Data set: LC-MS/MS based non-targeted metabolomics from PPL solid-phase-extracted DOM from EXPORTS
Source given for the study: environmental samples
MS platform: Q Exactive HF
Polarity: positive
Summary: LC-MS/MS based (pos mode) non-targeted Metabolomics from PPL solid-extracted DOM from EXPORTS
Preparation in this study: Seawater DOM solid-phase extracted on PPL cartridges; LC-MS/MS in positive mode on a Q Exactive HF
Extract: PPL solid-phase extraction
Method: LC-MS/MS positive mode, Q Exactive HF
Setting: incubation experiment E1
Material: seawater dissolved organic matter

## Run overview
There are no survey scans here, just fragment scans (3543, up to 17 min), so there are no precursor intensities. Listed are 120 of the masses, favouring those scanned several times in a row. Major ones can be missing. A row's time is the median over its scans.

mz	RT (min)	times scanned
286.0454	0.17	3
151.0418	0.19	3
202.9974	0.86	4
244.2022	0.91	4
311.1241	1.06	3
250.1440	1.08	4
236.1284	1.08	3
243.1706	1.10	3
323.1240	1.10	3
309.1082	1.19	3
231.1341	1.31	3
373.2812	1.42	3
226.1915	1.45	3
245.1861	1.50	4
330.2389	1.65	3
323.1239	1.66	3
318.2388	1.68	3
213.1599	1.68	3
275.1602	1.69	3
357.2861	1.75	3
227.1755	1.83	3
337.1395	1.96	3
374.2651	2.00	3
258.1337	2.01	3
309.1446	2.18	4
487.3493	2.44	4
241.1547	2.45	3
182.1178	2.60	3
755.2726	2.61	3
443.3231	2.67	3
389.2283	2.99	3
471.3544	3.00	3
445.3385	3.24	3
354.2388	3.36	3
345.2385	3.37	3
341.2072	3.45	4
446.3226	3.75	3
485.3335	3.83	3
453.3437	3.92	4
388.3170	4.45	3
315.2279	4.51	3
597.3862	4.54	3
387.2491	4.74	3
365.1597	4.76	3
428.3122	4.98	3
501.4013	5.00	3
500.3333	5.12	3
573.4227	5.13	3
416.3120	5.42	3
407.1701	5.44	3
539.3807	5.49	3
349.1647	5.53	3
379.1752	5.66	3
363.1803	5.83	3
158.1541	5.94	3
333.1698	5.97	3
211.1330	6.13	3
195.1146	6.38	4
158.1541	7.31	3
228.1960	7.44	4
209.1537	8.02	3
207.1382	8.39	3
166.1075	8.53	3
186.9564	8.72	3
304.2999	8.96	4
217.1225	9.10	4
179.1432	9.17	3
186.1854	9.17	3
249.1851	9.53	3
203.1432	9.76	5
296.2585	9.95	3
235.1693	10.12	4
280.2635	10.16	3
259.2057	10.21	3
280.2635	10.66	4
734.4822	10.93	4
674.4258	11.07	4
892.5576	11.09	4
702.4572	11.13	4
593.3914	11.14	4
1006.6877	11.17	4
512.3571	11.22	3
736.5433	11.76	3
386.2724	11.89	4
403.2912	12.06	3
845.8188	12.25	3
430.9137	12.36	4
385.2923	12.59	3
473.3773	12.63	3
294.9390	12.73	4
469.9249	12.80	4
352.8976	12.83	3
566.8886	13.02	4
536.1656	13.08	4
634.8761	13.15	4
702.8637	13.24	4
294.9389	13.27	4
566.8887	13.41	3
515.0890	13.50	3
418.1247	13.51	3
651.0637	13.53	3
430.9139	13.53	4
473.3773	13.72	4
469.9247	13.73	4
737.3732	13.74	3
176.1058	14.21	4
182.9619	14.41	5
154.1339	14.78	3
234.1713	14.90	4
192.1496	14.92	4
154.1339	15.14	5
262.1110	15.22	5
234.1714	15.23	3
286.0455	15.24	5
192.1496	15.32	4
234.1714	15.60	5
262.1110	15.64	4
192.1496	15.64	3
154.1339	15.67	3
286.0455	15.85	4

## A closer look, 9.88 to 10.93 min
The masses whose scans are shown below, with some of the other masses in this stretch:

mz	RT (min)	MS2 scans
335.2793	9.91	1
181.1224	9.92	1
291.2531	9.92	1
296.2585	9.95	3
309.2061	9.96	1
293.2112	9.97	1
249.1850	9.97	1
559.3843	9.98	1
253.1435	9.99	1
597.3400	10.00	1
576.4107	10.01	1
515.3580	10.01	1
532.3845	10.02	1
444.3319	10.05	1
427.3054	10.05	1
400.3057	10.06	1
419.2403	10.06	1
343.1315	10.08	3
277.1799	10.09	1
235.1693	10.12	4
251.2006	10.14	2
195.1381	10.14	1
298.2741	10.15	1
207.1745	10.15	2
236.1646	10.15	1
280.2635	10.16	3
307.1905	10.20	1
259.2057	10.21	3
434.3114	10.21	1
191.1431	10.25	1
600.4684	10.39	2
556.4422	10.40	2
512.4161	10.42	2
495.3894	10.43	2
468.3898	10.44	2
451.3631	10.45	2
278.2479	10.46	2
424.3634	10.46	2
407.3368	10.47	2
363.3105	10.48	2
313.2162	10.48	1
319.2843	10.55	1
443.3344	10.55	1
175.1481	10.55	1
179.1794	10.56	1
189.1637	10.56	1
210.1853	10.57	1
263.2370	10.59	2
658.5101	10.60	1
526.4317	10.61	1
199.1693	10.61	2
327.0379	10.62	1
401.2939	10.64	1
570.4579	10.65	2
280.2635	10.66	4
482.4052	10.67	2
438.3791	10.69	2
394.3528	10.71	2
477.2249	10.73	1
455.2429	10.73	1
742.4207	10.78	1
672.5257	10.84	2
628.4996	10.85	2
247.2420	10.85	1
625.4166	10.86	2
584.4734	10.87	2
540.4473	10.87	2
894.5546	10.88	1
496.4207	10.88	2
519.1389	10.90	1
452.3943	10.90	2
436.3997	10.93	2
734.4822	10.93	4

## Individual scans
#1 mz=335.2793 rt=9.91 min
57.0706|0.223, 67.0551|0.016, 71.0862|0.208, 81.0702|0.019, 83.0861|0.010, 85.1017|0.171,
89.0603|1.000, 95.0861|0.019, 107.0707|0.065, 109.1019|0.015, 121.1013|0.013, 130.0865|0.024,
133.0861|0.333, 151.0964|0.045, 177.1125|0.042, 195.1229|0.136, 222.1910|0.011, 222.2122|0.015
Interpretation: [M+H]+ of C18H38O5; a weak lead is 2-[2-[2-(2-decoxyethoxy)ethoxy]ethoxy]ethanol, CCCCCCCCCCOCCOCCOCCOCCO or something close to it. Class: Organooxygen compounds.
Assigned peaks: 195.1229 = C8H19O5+ loss of C10H20 | 151.0964 = C6H15O4+ loss of C12H24O | 107.0707 = C4H11O3+ | 85.1017 = C6H13+ | 71.0862 = C5H11+ | 57.0706 = C4H9+

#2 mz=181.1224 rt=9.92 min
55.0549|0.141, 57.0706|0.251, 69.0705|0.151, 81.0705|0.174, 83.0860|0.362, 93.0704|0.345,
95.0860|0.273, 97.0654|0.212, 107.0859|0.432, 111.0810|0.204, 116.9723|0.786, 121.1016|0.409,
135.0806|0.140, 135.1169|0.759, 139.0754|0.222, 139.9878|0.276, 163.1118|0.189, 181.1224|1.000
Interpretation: Ion formula C11H17O2+; adduct and structure open.
Assigned peaks: 181.1224 = C11H17O2+ (precursor) | 163.1118 = C11H15O+ loss of H2O | 139.0754 = C8H11O2+ loss of C3H6 | 135.1169 = C10H15+ loss of CH2O2 | 135.0806 = C9H11O+ loss of C2H6O | 121.1016 = C9H13+ loss of C2H4O2 | 111.0810 = C7H11O+ loss of C4H6O | 107.0859 = C8H11+ loss of C3H6O2 | 97.0654 = C6H9O+ loss of C5H8O | 95.0860 = C7H11+ loss of C4H6O2 | 93.0704 = C7H9+ loss of C4H8O2 | 83.0860 = C6H11+ loss of C5H6O2 | 81.0705 = C6H9+ loss of C5H8O2 | 69.0705 = C5H9+ loss of C6H8O2 | 57.0706 = C4H9+ loss of C7H8O2 | 55.0549 = C4H7+ loss of C7H10O2

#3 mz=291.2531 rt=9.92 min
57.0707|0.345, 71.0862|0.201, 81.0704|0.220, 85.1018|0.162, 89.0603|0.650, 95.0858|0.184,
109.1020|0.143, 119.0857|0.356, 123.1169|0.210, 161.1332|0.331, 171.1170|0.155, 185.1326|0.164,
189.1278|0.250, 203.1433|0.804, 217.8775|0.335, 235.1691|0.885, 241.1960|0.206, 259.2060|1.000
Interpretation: Ion formula C16H35O4+; adduct and structure open.

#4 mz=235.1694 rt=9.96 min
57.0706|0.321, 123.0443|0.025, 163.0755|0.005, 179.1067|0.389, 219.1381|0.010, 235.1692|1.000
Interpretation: Likely 3,5-Ditert-butyl-4-hydroxybenzaldehyde, CC(C)(C)c1cc(C=O)cc(C(C)(C)C)c1O (C15H22O2, [M+H]+).
Assigned peaks: 235.1692 = C15H23O2+ (precursor) | 179.1067 = C11H15O2+ (*c1cc(C=O)cc(C(C)(C)C)c1O) | 123.0443 = C7H7O2+ loss of C8H16 | 57.0706 = C4H9+ (*C(C)(C)C)
Structure candidates for C15H22O2 [M+H]+, most likely first: 3,5-Ditert-butyl-4-hydroxybenzaldehyde, CC(C)(C)c1cc(C=O)cc(C(C)(C)C)c1O, p=88% | 3,5-Di-tert-butylsalicylaldehyde, CC(C)(C)c1cc(C=O)c(O)c(C(C)(C)C)c1, p=6% | something else, p=6%

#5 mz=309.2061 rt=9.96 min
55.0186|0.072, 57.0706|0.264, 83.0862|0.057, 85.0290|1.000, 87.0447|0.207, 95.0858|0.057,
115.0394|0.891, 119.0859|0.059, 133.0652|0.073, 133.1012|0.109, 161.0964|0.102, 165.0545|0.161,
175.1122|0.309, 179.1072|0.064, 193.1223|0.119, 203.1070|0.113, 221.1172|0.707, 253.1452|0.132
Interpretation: Likely formula C18H28O4 ([M+H]+, ion C18H29O4+).
Assigned peaks: 253.1452 = C14H21O4+ loss of C4H8 | 221.1172 = C13H17O3+ loss of C5H12O | 193.1223 = C12H17O2+ loss of C6H12O2 | 179.1072 = C11H15O2+ loss of C7H14O2 | 175.1122 = C12H15O+ loss of C6H14O3 | 165.0545 = C9H9O3+ loss of C9H20O | 161.0964 = C11H13O+ loss of C7H16O3 | 133.1012 = C10H13+ loss of C8H16O4 | 133.0652 = C9H9O+ loss of C9H20O3 | 119.0859 = C9H11+ loss of C9H18O4 | 115.0394 = C5H7O3+ loss of C13H22O | 95.0858 = C7H11+ | 87.0447 = C4H7O2+ | 85.0290 = C4H5O2+ | 83.0862 = C6H11+ | 57.0706 = C4H9+ | 55.0186 = C3H3O+

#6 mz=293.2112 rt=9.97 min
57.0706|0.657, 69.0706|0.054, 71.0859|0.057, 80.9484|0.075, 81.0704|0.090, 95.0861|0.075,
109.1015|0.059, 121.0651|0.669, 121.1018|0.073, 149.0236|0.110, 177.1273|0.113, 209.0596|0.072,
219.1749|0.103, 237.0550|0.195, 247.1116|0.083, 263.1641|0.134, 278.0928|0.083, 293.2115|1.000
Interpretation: Ion formula C18H29O3+; adduct and structure open.
Assigned peaks: 293.2115 = C18H29O3+ (precursor) | 219.1749 = C15H23O+ loss of C3H6O2 | 177.1273 = C12H17O+ loss of C6H12O2 | 121.1018 = C9H13+ loss of C9H16O3 | 121.0651 = C8H9O+ loss of C10H20O2 | 109.1015 = C8H13+ loss of C10H16O3 | 95.0861 = C7H11+ loss of C11H18O3 | 81.0704 = C6H9+ | 71.0859 = C5H11+ | 69.0706 = C5H9+ | 57.0706 = C4H9+

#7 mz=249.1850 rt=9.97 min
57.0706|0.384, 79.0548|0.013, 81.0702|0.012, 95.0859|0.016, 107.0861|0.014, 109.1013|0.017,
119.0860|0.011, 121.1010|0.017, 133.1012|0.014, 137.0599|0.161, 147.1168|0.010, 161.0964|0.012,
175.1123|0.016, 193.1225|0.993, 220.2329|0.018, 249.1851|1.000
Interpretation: Likely 3',5'-Bis(tert-butyl)-4'-hydroxyacetophenone, CC(=O)c1cc(C(C)(C)C)c(O)c(C(C)(C)C)c1 (C16H24O2, [M+H]+).
Assigned peaks: 249.1851 = C16H25O2+ (precursor) | 193.1225 = C12H17O2+ (*c1cc(C(C)=O)cc(C(C)(C)C)c1O) | 137.0599 = C8H9O2+ loss of C8H16 | 57.0706 = C4H9+ (*C(C)(C)C)
Structure candidates for C16H24O2 [M+H]+, most likely first: 3',5'-Bis(tert-butyl)-4'-hydroxyacetophenone, CC(=O)c1cc(C(C)(C)C)c(O)c(C(C)(C)C)c1, p=76% | 1-(3,5-ditert-butyl-2-hydroxyphenyl)ethanone, CC(=O)c1cc(C(C)(C)C)cc(C(C)(C)C)c1O, p=3% | 7-tert-butyl-2,2,8-trimethyl-3,4-dihydrochromen-6-ol, Cc1c2c(cc(O)c1C(C)(C)C)CCC(C)(C)O2, p=3% | something else, p=18%

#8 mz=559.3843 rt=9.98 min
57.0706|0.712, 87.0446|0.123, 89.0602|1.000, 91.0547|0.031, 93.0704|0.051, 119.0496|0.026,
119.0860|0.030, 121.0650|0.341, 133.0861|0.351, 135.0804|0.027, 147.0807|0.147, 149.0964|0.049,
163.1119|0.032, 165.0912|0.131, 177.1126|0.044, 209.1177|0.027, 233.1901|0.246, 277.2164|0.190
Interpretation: Likely Anapoe-X-114, CC(C)(C)CC(C)(C)c1ccc(OCCOCCOCCOCCOCCOCCOCCOCCO)cc1 (C30H54O9, [M+H]+). Class: Benzene and substituted derivatives.
Assigned peaks: 277.2164 = C18H29O2+ (*CCOCCOc1ccc(C(C)(C)CC(C)(C)C)cc1) | 233.1901 = C16H25O+ (*CCOc1ccc(C(C)(C)CC(C)(C)C)cc1) | 177.1126 = C8H17O4+ (*CCOCCOCCOCCO) | 165.0912 = C10H13O2+ | 149.0964 = C10H13O+ | 147.0807 = C10H11O+ | 133.0861 = C6H13O3+ (*CCOCCOCCO) | 121.0650 = C8H9O+ | 93.0704 = C7H9+ | 89.0602 = C4H9O2+ (*CCOCCO) | 87.0446 = C4H7O2+ | 57.0706 = C4H9+ (*C(C)(C)C)
Structure candidates for C30H54O9 [M+H]+, most likely first: Anapoe-X-114, CC(C)(C)CC(C)(C)c1ccc(OCCOCCOCCOCCOCCOCCOCCOCCO)cc1, p=70% | something else, p=30%

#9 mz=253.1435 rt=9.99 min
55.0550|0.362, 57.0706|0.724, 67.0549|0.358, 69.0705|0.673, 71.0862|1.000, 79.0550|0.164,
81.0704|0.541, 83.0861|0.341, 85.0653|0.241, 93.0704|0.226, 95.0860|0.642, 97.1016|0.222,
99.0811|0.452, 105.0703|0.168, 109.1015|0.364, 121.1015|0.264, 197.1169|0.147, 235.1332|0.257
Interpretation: Ion formula C14H21O4+; adduct and structure open. Another ion of the same compound would help confirm this.
Assigned peaks: 235.1332 = C14H19O3+ loss of H2O | 121.1015 = C9H13+ loss of C5H8O4 | 109.1015 = C8H13+ loss of C6H8O4 | 105.0703 = C8H9+ loss of C6H12O4 | 99.0811 = C6H11O+ loss of C8H10O3 | 97.1016 = C7H13+ loss of C7H8O4 | 95.0860 = C7H11+ loss of C7H10O4 | 93.0704 = C7H9+ loss of C7H12O4 | 85.0653 = C5H9O+ loss of C9H12O3 | 83.0861 = C6H11+ loss of C8H10O4 | 81.0704 = C6H9+ loss of C8H12O4 | 79.0550 = C6H7+ loss of C8H14O4 | 71.0862 = C5H11+ loss of C9H10O4 | 69.0705 = C5H9+ loss of C9H12O4 | 67.0549 = C5H7+ loss of C9H14O4 | 57.0706 = C4H9+ loss of C10H12O4 | 55.0550 = C4H7+ loss of C10H14O4

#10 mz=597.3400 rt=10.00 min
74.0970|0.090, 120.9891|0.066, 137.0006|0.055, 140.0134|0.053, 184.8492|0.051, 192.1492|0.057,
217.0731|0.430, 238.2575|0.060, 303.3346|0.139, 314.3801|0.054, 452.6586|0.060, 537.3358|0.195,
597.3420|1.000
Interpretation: Appears at about the same time as scan 8, and the two masses fit one molecule, C30H54O9, as [M+H]+ there and [M+K]+ here. That would make the ion C30H54KO9+.

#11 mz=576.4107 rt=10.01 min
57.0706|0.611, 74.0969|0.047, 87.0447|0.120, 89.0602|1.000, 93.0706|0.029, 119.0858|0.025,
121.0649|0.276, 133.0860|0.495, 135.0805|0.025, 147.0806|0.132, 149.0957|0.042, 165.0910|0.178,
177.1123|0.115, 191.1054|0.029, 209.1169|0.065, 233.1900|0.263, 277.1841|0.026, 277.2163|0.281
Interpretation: Elutes with scan 8, and together they fit one molecule, C30H54O9, as [M+H]+ there and [M+NH4]+ here. Tentatively Anapoe-X-114, CC(C)(C)CC(C)(C)c1ccc(OCCOCCOCCOCCOCCOCCOCCOCCO)cc1 (C30H54O9, [M+NH4]+).
Assigned peaks: 277.2163 = C18H29O2+ | 233.1900 = C16H25O+ | 177.1123 = C8H17O4+ | 165.0910 = C10H13O2+ | 149.0957 = C10H13O+ | 147.0806 = C10H11O+ | 133.0860 = C6H13O3+ | 121.0649 = C8H9O+ | 89.0602 = C4H9O2+ | 87.0447 = C4H7O2+ | 57.0706 = C4H9+
Structure candidates for C30H54O9 [M+NH4]+, most likely first: Anapoe-X-114, CC(C)(C)CC(C)(C)c1ccc(OCCOCCOCCOCCOCCOCCOCCOCCO)cc1, p=53% | CCCCCCCCc1ccc(OCCOCCOCCOCCOCCOCCOCCOCCO)cc1, p=11% | something else, p=36%

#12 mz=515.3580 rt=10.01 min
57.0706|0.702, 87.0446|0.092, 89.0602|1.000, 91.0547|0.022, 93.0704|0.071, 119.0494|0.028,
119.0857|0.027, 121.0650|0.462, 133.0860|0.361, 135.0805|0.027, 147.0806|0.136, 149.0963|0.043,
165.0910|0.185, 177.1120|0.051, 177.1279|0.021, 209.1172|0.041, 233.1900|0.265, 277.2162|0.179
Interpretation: Likely CC(C)(C)CC(C)(C)c1ccc(OCCOCCOCCOCCOCCOCCOCCO)cc1 (C28H50O8, [M+H]+). Class: Benzene and substituted derivatives.
Assigned peaks: 277.2162 = C18H29O2+ (*CCOCCOc1ccc(C(C)(C)CC(C)(C)C)cc1) | 233.1900 = C16H25O+ (*CCOc1ccc(C(C)(C)CC(C)(C)C)cc1) | 209.1172 = C12H17O3+ | 165.0910 = C10H13O2+ | 149.0963 = C10H13O+ | 147.0806 = C10H11O+ | 121.0650 = C8H9O+ | 93.0704 = C7H9+ | 87.0446 = C4H7O2+ | 57.0706 = C4H9+ (*C(C)(C)C)
Structure candidates for C28H50O8 [M+H]+, most likely first: CC(C)(C)CC(C)(C)c1ccc(OCCOCCOCCOCCOCCOCCOCCO)cc1, p=72% | something else, p=28%

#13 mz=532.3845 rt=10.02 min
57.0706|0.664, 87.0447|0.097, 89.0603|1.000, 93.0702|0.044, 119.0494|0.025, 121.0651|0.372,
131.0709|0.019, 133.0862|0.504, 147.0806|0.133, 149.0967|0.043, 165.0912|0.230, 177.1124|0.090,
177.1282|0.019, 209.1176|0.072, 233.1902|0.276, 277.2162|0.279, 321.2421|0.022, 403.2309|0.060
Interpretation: Elutes with scan 12, and the two masses fit one molecule, C28H50O8, as [M+H]+ there and [M+NH4]+ here. Likely CC(C)(C)CC(C)(C)c1ccc(OCCOCCOCCOCCOCCOCCOCCO)cc1 (C28H50O8, [M+NH4]+). Class: Benzene and substituted derivatives.
Assigned peaks: 277.2162 = C18H29O2+ (*CCOCCOc1ccc(C(C)(C)CC(C)(C)C)cc1) | 233.1902 = C16H25O+ (*CCOc1ccc(C(C)(C)CC(C)(C)C)cc1) | 209.1176 = C12H17O3+ | 165.0912 = C10H13O2+ | 149.0967 = C10H13O+ | 147.0806 = C10H11O+ | 121.0651 = C8H9O+ | 93.0702 = C7H9+ | 87.0447 = C4H7O2+ | 57.0706 = C4H9+ (*C(C)(C)C)
Structure candidates for C28H50O8 [M+NH4]+, most likely first: CC(C)(C)CC(C)(C)c1ccc(OCCOCCOCCOCCOCCOCCOCCO)cc1, p=78% | something else, p=22%

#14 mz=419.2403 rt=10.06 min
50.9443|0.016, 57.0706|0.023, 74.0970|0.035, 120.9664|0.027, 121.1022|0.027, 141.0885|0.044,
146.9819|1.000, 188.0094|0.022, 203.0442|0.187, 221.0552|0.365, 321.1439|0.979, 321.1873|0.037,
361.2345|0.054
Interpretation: Ion formula C22H36NaO6+; adduct and structure open. Another ion of the same compound would help confirm this.

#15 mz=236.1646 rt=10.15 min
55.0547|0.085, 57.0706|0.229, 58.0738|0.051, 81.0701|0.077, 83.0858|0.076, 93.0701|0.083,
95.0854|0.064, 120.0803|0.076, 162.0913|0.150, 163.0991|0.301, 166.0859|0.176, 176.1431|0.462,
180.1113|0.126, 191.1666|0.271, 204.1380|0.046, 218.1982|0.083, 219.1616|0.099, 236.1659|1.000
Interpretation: Ion formula C14H22NO2+; adduct and structure open.
Assigned peaks: 236.1659 = C14H22NO2+ (precursor) | 219.1616 = C14H21NO+• | 191.1666 = C13H21N+• | 176.1431 = C12H18N+ loss of C2H4O2 | 166.0859 = C9H12NO2+ loss of C5H10 | 163.0991 = C10H13NO+• | 162.0913 = C10H12NO+ loss of C4H10O | 120.0803 = C8H10N+ loss of C6H12O2 | 95.0854 = C7H11+ loss of C7H11NO2 | 93.0701 = C7H9+ loss of C7H13NO2 | 83.0858 = C6H11+ loss of C8H11NO2 | 81.0701 = C6H9+ loss of C8H13NO2 | 57.0706 = C4H9+ loss of C10H13NO2 | 55.0547 = C4H7+ loss of C10H15NO2

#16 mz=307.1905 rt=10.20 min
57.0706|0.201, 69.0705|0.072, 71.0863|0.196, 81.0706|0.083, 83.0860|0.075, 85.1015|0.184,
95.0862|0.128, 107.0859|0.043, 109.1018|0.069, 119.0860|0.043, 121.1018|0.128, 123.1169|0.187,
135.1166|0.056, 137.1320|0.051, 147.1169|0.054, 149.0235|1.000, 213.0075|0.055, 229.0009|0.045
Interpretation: Likely formula C18H26O4 ([M+H]+, ion C18H27O4+). Class: Benzene and substituted derivatives.
Assigned peaks: 149.0235 = C8H5O3+ loss of C10H22O | 147.1169 = C11H15+ loss of C7H12O4 | 137.1320 = C10H17+ loss of C8H10O4 | 135.1166 = C10H15+ loss of C8H12O4 | 123.1169 = C9H15+ loss of C9H12O4 | 121.1018 = C9H13+ loss of C9H14O4 | 119.0860 = C9H11+ loss of C9H16O4 | 109.1018 = C8H13+ loss of C10H14O4 | 107.0859 = C8H11+ | 95.0862 = C7H11+ | 85.1015 = C6H13+ | 83.0860 = C6H11+ | 81.0706 = C6H9+ | 71.0863 = C5H11+ | 69.0705 = C5H9+ | 57.0706 = C4H9+
Structure candidates for C18H26O4 [M+H]+, most likely first: Monoisodecyl phthalate, CC(C)CCCCCCCOC(=O)c1ccccc1C(=O)O, p=10% | something else, p=90%

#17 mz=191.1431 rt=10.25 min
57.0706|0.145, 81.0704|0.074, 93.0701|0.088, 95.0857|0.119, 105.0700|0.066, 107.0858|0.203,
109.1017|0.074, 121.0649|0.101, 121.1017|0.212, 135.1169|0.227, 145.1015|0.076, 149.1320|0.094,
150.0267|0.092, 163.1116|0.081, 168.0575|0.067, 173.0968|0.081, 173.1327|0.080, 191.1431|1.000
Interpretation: Ion formula C13H19O+; adduct and structure open.
Assigned peaks: 191.1431 = C13H19O+ (precursor) | 173.1327 = C13H17+ loss of H2O | 163.1116 = C11H15O+ loss of C2H4 | 149.1320 = C11H17+ loss of C2H2O | 145.1015 = C11H13+ loss of C2H6O | 135.1169 = C10H15+ loss of C3H4O | 121.1017 = C9H13+ loss of C4H6O | 121.0649 = C8H9O+ loss of C5H10 | 109.1017 = C8H13+ loss of C5H6O | 107.0858 = C8H11+ loss of C5H8O | 105.0700 = C8H9+ loss of C5H10O | 95.0857 = C7H11+ loss of C6H8O | 93.0701 = C7H9+ loss of C6H10O | 81.0704 = C6H9+ loss of C7H10O | 57.0706 = C4H9+ loss of C9H10O

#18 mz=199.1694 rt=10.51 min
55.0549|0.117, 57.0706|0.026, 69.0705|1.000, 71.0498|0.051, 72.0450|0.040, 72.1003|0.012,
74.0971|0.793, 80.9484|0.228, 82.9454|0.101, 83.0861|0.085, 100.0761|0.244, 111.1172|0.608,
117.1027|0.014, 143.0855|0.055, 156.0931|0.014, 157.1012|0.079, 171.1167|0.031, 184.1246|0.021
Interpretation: Ion formula C12H23O2+; adduct and structure open.
Assigned peaks: 111.1172 = C8H15+ loss of C4H8O2 | 83.0861 = C6H11+ loss of C6H12O2 | 71.0498 = C4H7O+ loss of C8H16O | 69.0705 = C5H9+ loss of C7H14O2 | 55.0549 = C4H7+ loss of C8H16O2
Structure candidates, most likely first: CC(C)C(=O)OCC(C)(C)C(O)C(C)C as [M+H-H2O]+, p=12% | [(E)-6-methylhept-4-enyl] 2-methylpropanoate, CC(C)C=CCCCOC(=O)C(C)C as [M+H]+, p=3% | something else, p=85%

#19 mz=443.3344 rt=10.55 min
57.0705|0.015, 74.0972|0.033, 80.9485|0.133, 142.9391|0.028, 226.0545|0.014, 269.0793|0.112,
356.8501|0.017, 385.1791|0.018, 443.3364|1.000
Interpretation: Ion formula probably C23H48NaO6+. Another ion of the same compound would help confirm this.

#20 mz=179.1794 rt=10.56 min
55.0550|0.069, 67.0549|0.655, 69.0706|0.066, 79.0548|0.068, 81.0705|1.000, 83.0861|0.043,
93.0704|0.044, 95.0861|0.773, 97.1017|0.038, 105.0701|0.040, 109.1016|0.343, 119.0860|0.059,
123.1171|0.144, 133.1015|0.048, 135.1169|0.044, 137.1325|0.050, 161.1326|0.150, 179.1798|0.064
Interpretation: Ion formula C13H23+; adduct and structure open.
Assigned peaks: 179.1798 = C13H23+ (precursor) | 137.1325 = C10H17+ loss of C3H6 | 135.1169 = C10H15+ loss of C3H8 | 123.1171 = C9H15+ loss of C4H8 | 109.1016 = C8H13+ loss of C5H10 | 95.0861 = C7H11+ loss of C6H12 | 93.0704 = C7H9+ loss of C6H14 | 83.0861 = C6H11+ loss of C7H12 | 81.0705 = C6H9+ loss of C7H14 | 79.0548 = C6H7+ loss of C7H16 | 69.0706 = C5H9+ loss of C8H14 | 67.0549 = C5H7+ loss of C8H16 | 55.0550 = C4H7+ loss of C9H16

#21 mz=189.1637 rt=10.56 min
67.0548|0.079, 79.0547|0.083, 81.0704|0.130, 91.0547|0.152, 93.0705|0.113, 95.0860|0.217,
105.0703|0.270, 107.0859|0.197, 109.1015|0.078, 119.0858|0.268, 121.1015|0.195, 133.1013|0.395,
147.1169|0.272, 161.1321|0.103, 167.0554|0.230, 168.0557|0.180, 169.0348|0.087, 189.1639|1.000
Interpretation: Ion formula C14H21+; adduct and structure open.
Assigned peaks: 189.1639 = C14H21+ (precursor) | 161.1321 = C12H17+ loss of C2H4 | 147.1169 = C11H15+ loss of C3H6 | 133.1013 = C10H13+ loss of C4H8 | 121.1015 = C9H13+ loss of C5H8 | 119.0858 = C9H11+ loss of C5H10 | 109.1015 = C8H13+ loss of C6H8 | 107.0859 = C8H11+ loss of C6H10 | 105.0703 = C8H9+ loss of C6H12 | 95.0860 = C7H11+ loss of C7H10 | 93.0705 = C7H9+ loss of C7H12 | 91.0547 = C7H7+ loss of C7H14 | 81.0704 = C6H9+ loss of C8H12 | 79.0547 = C6H7+ loss of C8H14 | 67.0548 = C5H7+ loss of C9H14

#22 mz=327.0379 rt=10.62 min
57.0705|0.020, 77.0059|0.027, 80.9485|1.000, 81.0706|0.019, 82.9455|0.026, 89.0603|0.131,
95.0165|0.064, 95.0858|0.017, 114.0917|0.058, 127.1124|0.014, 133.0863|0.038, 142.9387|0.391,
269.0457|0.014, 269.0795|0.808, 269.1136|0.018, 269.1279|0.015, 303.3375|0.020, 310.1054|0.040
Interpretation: Low-mass fragments fit 114.0917 C6H12NO+, 89.0603 C4H9O2+. Formula: undetermined. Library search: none.

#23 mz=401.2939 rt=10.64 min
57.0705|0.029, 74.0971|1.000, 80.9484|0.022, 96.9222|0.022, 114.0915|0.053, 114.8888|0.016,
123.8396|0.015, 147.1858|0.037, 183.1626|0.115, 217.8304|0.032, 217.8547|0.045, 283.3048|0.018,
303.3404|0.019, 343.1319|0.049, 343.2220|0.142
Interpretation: Low-mass fragments fit 114.0915 C6H12NO+, 74.0971 C4H12N+. Formula: undetermined. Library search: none.

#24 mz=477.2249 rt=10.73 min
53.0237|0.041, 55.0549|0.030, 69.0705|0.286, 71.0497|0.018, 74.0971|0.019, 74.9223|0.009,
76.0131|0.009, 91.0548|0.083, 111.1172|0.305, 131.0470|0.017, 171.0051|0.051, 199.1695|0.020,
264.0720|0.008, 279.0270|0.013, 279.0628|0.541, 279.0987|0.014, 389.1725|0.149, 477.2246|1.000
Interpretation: [M+Na]+ of C27H34O6; a weak lead is CC(C)C(=O)OCC(C)(C)C(OC(=O)c1ccccc1C(=O)OCc1ccccc1)C(C)C or something close to it. Class: Benzene and substituted derivatives.
Assigned peaks: 477.2246 = C27H34NaO6+ (precursor) | 279.0628 = C15H12NaO4+ loss of C12H22O2 | 111.1172 = C8H15+ | 91.0548 = C7H7+ | 69.0705 = C5H9+ | 55.0549 = C4H7+

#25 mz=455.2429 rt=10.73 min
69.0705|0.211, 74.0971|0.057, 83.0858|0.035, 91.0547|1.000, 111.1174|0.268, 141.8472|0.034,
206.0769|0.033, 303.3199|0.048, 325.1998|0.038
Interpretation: Appears at about the same time as scan 24, and together they fit one molecule, C27H34O6, as [M+Na]+ there and [M+H]+ here. That would make the ion C27H35O6+.
Assigned peaks: 111.1174 = C8H15+ | 91.0547 = C7H7+ | 69.0705 = C5H9+
Structure candidates for C27H34O6 [M+H]+, most likely first: CC(C)C(=O)OCC(C)(C)C(OC(=O)c1ccccc1C(=O)OCc1ccccc1)C(C)C, p=46% | CCCC(=O)OCC(C)(C)C(OC(=O)c1ccccc1C(=O)OCc1ccccc1)C(C)C, p=3% | something else, p=51%

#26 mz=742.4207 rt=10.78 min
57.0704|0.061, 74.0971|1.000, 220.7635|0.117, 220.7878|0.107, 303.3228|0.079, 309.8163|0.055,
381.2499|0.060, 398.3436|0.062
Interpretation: Low-mass fragments fit 74.0971 C4H12N+, 57.0704 C4H9+. Formula: undetermined. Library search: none.

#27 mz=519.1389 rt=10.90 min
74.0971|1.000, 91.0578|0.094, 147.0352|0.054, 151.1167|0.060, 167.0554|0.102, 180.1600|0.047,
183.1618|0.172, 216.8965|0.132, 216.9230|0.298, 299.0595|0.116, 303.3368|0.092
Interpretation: Reads as siloxane background ion. A better scan would help confirm this.

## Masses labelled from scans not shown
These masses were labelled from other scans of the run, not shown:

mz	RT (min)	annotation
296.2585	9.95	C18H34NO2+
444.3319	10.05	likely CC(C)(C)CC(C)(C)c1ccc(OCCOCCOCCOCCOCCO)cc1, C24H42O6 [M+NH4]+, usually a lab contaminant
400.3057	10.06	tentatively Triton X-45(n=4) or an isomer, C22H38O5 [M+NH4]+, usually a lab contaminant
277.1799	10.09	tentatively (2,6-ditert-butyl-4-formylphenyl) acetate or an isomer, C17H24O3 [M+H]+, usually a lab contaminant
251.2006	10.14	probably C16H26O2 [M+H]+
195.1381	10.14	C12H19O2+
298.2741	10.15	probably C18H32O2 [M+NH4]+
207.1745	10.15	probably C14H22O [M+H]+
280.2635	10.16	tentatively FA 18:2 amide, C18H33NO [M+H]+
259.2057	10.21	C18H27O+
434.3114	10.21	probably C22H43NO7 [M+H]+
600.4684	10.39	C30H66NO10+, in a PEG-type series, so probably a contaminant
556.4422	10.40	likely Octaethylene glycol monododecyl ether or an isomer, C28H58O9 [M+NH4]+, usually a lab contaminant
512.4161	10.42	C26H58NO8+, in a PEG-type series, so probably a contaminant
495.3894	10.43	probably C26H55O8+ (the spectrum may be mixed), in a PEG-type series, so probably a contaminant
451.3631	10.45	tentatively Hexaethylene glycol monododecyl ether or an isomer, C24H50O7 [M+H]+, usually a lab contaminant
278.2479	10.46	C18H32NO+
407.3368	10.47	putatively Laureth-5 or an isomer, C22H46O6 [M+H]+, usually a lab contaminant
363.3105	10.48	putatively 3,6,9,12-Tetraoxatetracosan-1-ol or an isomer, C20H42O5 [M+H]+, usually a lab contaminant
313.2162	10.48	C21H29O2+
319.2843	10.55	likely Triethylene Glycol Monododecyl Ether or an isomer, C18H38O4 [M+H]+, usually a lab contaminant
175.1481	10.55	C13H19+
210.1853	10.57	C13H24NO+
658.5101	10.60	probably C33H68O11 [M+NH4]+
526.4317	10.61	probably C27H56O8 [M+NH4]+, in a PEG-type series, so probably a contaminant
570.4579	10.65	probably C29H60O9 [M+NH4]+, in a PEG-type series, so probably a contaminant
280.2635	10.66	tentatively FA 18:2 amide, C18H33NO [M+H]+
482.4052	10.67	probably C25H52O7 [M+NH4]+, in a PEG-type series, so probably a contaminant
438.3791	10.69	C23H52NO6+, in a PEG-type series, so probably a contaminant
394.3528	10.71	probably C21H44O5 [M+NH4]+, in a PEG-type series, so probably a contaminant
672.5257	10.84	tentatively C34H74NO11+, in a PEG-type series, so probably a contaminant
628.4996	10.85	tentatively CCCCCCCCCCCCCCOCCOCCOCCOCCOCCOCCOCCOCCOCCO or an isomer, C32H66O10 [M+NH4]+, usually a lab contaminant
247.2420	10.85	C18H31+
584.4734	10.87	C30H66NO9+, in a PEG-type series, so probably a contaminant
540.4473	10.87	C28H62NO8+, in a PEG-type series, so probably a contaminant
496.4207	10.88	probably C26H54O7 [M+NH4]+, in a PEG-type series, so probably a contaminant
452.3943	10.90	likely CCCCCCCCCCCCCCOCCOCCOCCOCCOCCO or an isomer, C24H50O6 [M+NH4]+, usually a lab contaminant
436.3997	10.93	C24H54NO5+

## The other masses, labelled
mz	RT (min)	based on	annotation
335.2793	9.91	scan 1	tentatively 2-[2-[2-(2-decoxyethoxy)ethoxy]ethoxy]ethanol or an isomer, C18H38O5 [M+H]+, usually a lab contaminant
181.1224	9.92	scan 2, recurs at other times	C11H17O2+ (perhaps background, or a peak's tail)
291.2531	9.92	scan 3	probably C16H35O4+
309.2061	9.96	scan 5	probably C18H28O4 [M+H]+
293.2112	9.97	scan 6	C18H29O3+
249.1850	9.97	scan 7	likely 3',5'-Bis(tert-butyl)-4'-hydroxyacetophenone, C16H24O2 [M+H]+, usually a lab contaminant
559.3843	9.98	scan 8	likely Anapoe-X-114, C30H54O9 [M+H]+, usually a lab contaminant
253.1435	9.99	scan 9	probably C14H21O4+
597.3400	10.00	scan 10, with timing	probably [M+K]+ of the molecule that gives 559.3843 (likely Anapoe-X-114), usually a lab contaminant
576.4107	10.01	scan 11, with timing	probably [M+NH4]+ of the molecule that gives 559.3843 (likely Anapoe-X-114), usually a lab contaminant
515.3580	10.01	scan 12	likely CC(C)(C)CC(C)(C)c1ccc(OCCOCCOCCOCCOCCOCCOCCO)cc1, C28H50O8 [M+H]+, usually a lab contaminant
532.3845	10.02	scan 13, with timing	probably [M+NH4]+ of the molecule that gives 515.3580 (C28H50O8), usually a lab contaminant
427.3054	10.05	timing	probably [M+H]+ of the molecule that gives 444.3319 (likely CC(C)(C)CC(C)(C)c1ccc(OCCOCCOCCOCCOCCO)cc1), usually a lab contaminant
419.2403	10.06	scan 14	probably C22H36NaO6+
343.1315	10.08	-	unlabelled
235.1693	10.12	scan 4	likely 3,5-Ditert-butyl-4-hydroxybenzaldehyde, C15H22O2 [M+H]+, usually a lab contaminant
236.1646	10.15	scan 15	C14H22NO2+
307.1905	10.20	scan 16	probably C18H26O4 [M+H]+
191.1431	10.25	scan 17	C13H19O+
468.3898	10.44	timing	probably [M+NH4]+ of the molecule that gives 451.3631 (tentatively Hexaethylene glycol monododecyl ether or an isomer), usually a lab contaminant
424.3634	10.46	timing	probably [M+NH4]+ of the molecule that gives 407.3368 (putatively Laureth-5 or an isomer), usually a lab contaminant
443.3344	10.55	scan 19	tentatively C23H48NaO6+
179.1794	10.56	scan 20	C13H23+
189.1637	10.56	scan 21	C14H21+
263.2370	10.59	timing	probably [M+H-NH3]+ of the molecule that gives 280.2635 (tentatively FA 18:2 amide)
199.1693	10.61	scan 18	C12H23O2+
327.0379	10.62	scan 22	unlabelled
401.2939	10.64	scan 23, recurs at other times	unlabelled (perhaps background, or a peak's tail)
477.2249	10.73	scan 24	tentatively CC(C)C(=O)OCC(C)(C)C(OC(=O)c1ccccc1C(=O)OCc1ccccc1)C(C)C or an isomer, C27H34O6 [M+Na]+, usually a lab contaminant
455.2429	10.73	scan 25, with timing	probably [M+H]+ of the molecule that gives 477.2249 (C27H34O6), usually a lab contaminant
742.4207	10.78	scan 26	unlabelled
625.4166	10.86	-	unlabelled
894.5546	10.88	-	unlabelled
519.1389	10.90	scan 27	probably a siloxane background ion
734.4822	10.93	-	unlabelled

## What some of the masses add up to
- At 9.98 min, 3 masses probably come from one molecule, likely Anapoe-X-114 (C30H54O9), usually a lab contaminant: 559.3843 [M+H]+, 576.4107 [M+NH4]+ and 597.3400 [M+K]+.
- At 10.01 min, 2 masses probably come from one molecule, likely CC(C)(C)CC(C)(C)c1ccc(OCCOCCOCCOCCOCCOCCOCCO)cc1 (C28H50O8), usually a lab contaminant: 515.3580 [M+H]+ and 532.3845 [M+NH4]+.
- At 10.05 min, 2 masses probably come from one molecule, likely CC(C)(C)CC(C)(C)c1ccc(OCCOCCOCCOCCOCCO)cc1 (C24H42O6), usually a lab contaminant: 444.3319 [M+NH4]+ and 427.3054 [M+H]+.
- At 10.45 min, 2 masses probably come from one molecule, tentatively Hexaethylene glycol monododecyl ether or an isomer (C24H50O7), usually a lab contaminant: 451.3631 [M+H]+ and 468.3898 [M+NH4]+.
- At 10.47 min, 2 masses probably come from one molecule, putatively Laureth-5 or an isomer (C22H46O6), usually a lab contaminant: 407.3368 [M+H]+ and 424.3634 [M+NH4]+.
- At 10.66 min, 2 masses probably come from one molecule, tentatively FA 18:2 amide (C18H33NO): 280.2635 [M+H]+ and 263.2370 [M+H-NH3]+.
- At 10.73 min, 2 masses probably come from one molecule, tentatively CC(C)C(=O)OCC(C)(C)C(OC(=O)c1ccccc1C(=O)OCc1ccccc1)C(C)C or an isomer (C27H34O6), usually a lab contaminant: 477.2249 [M+Na]+ and 455.2429 [M+H]+.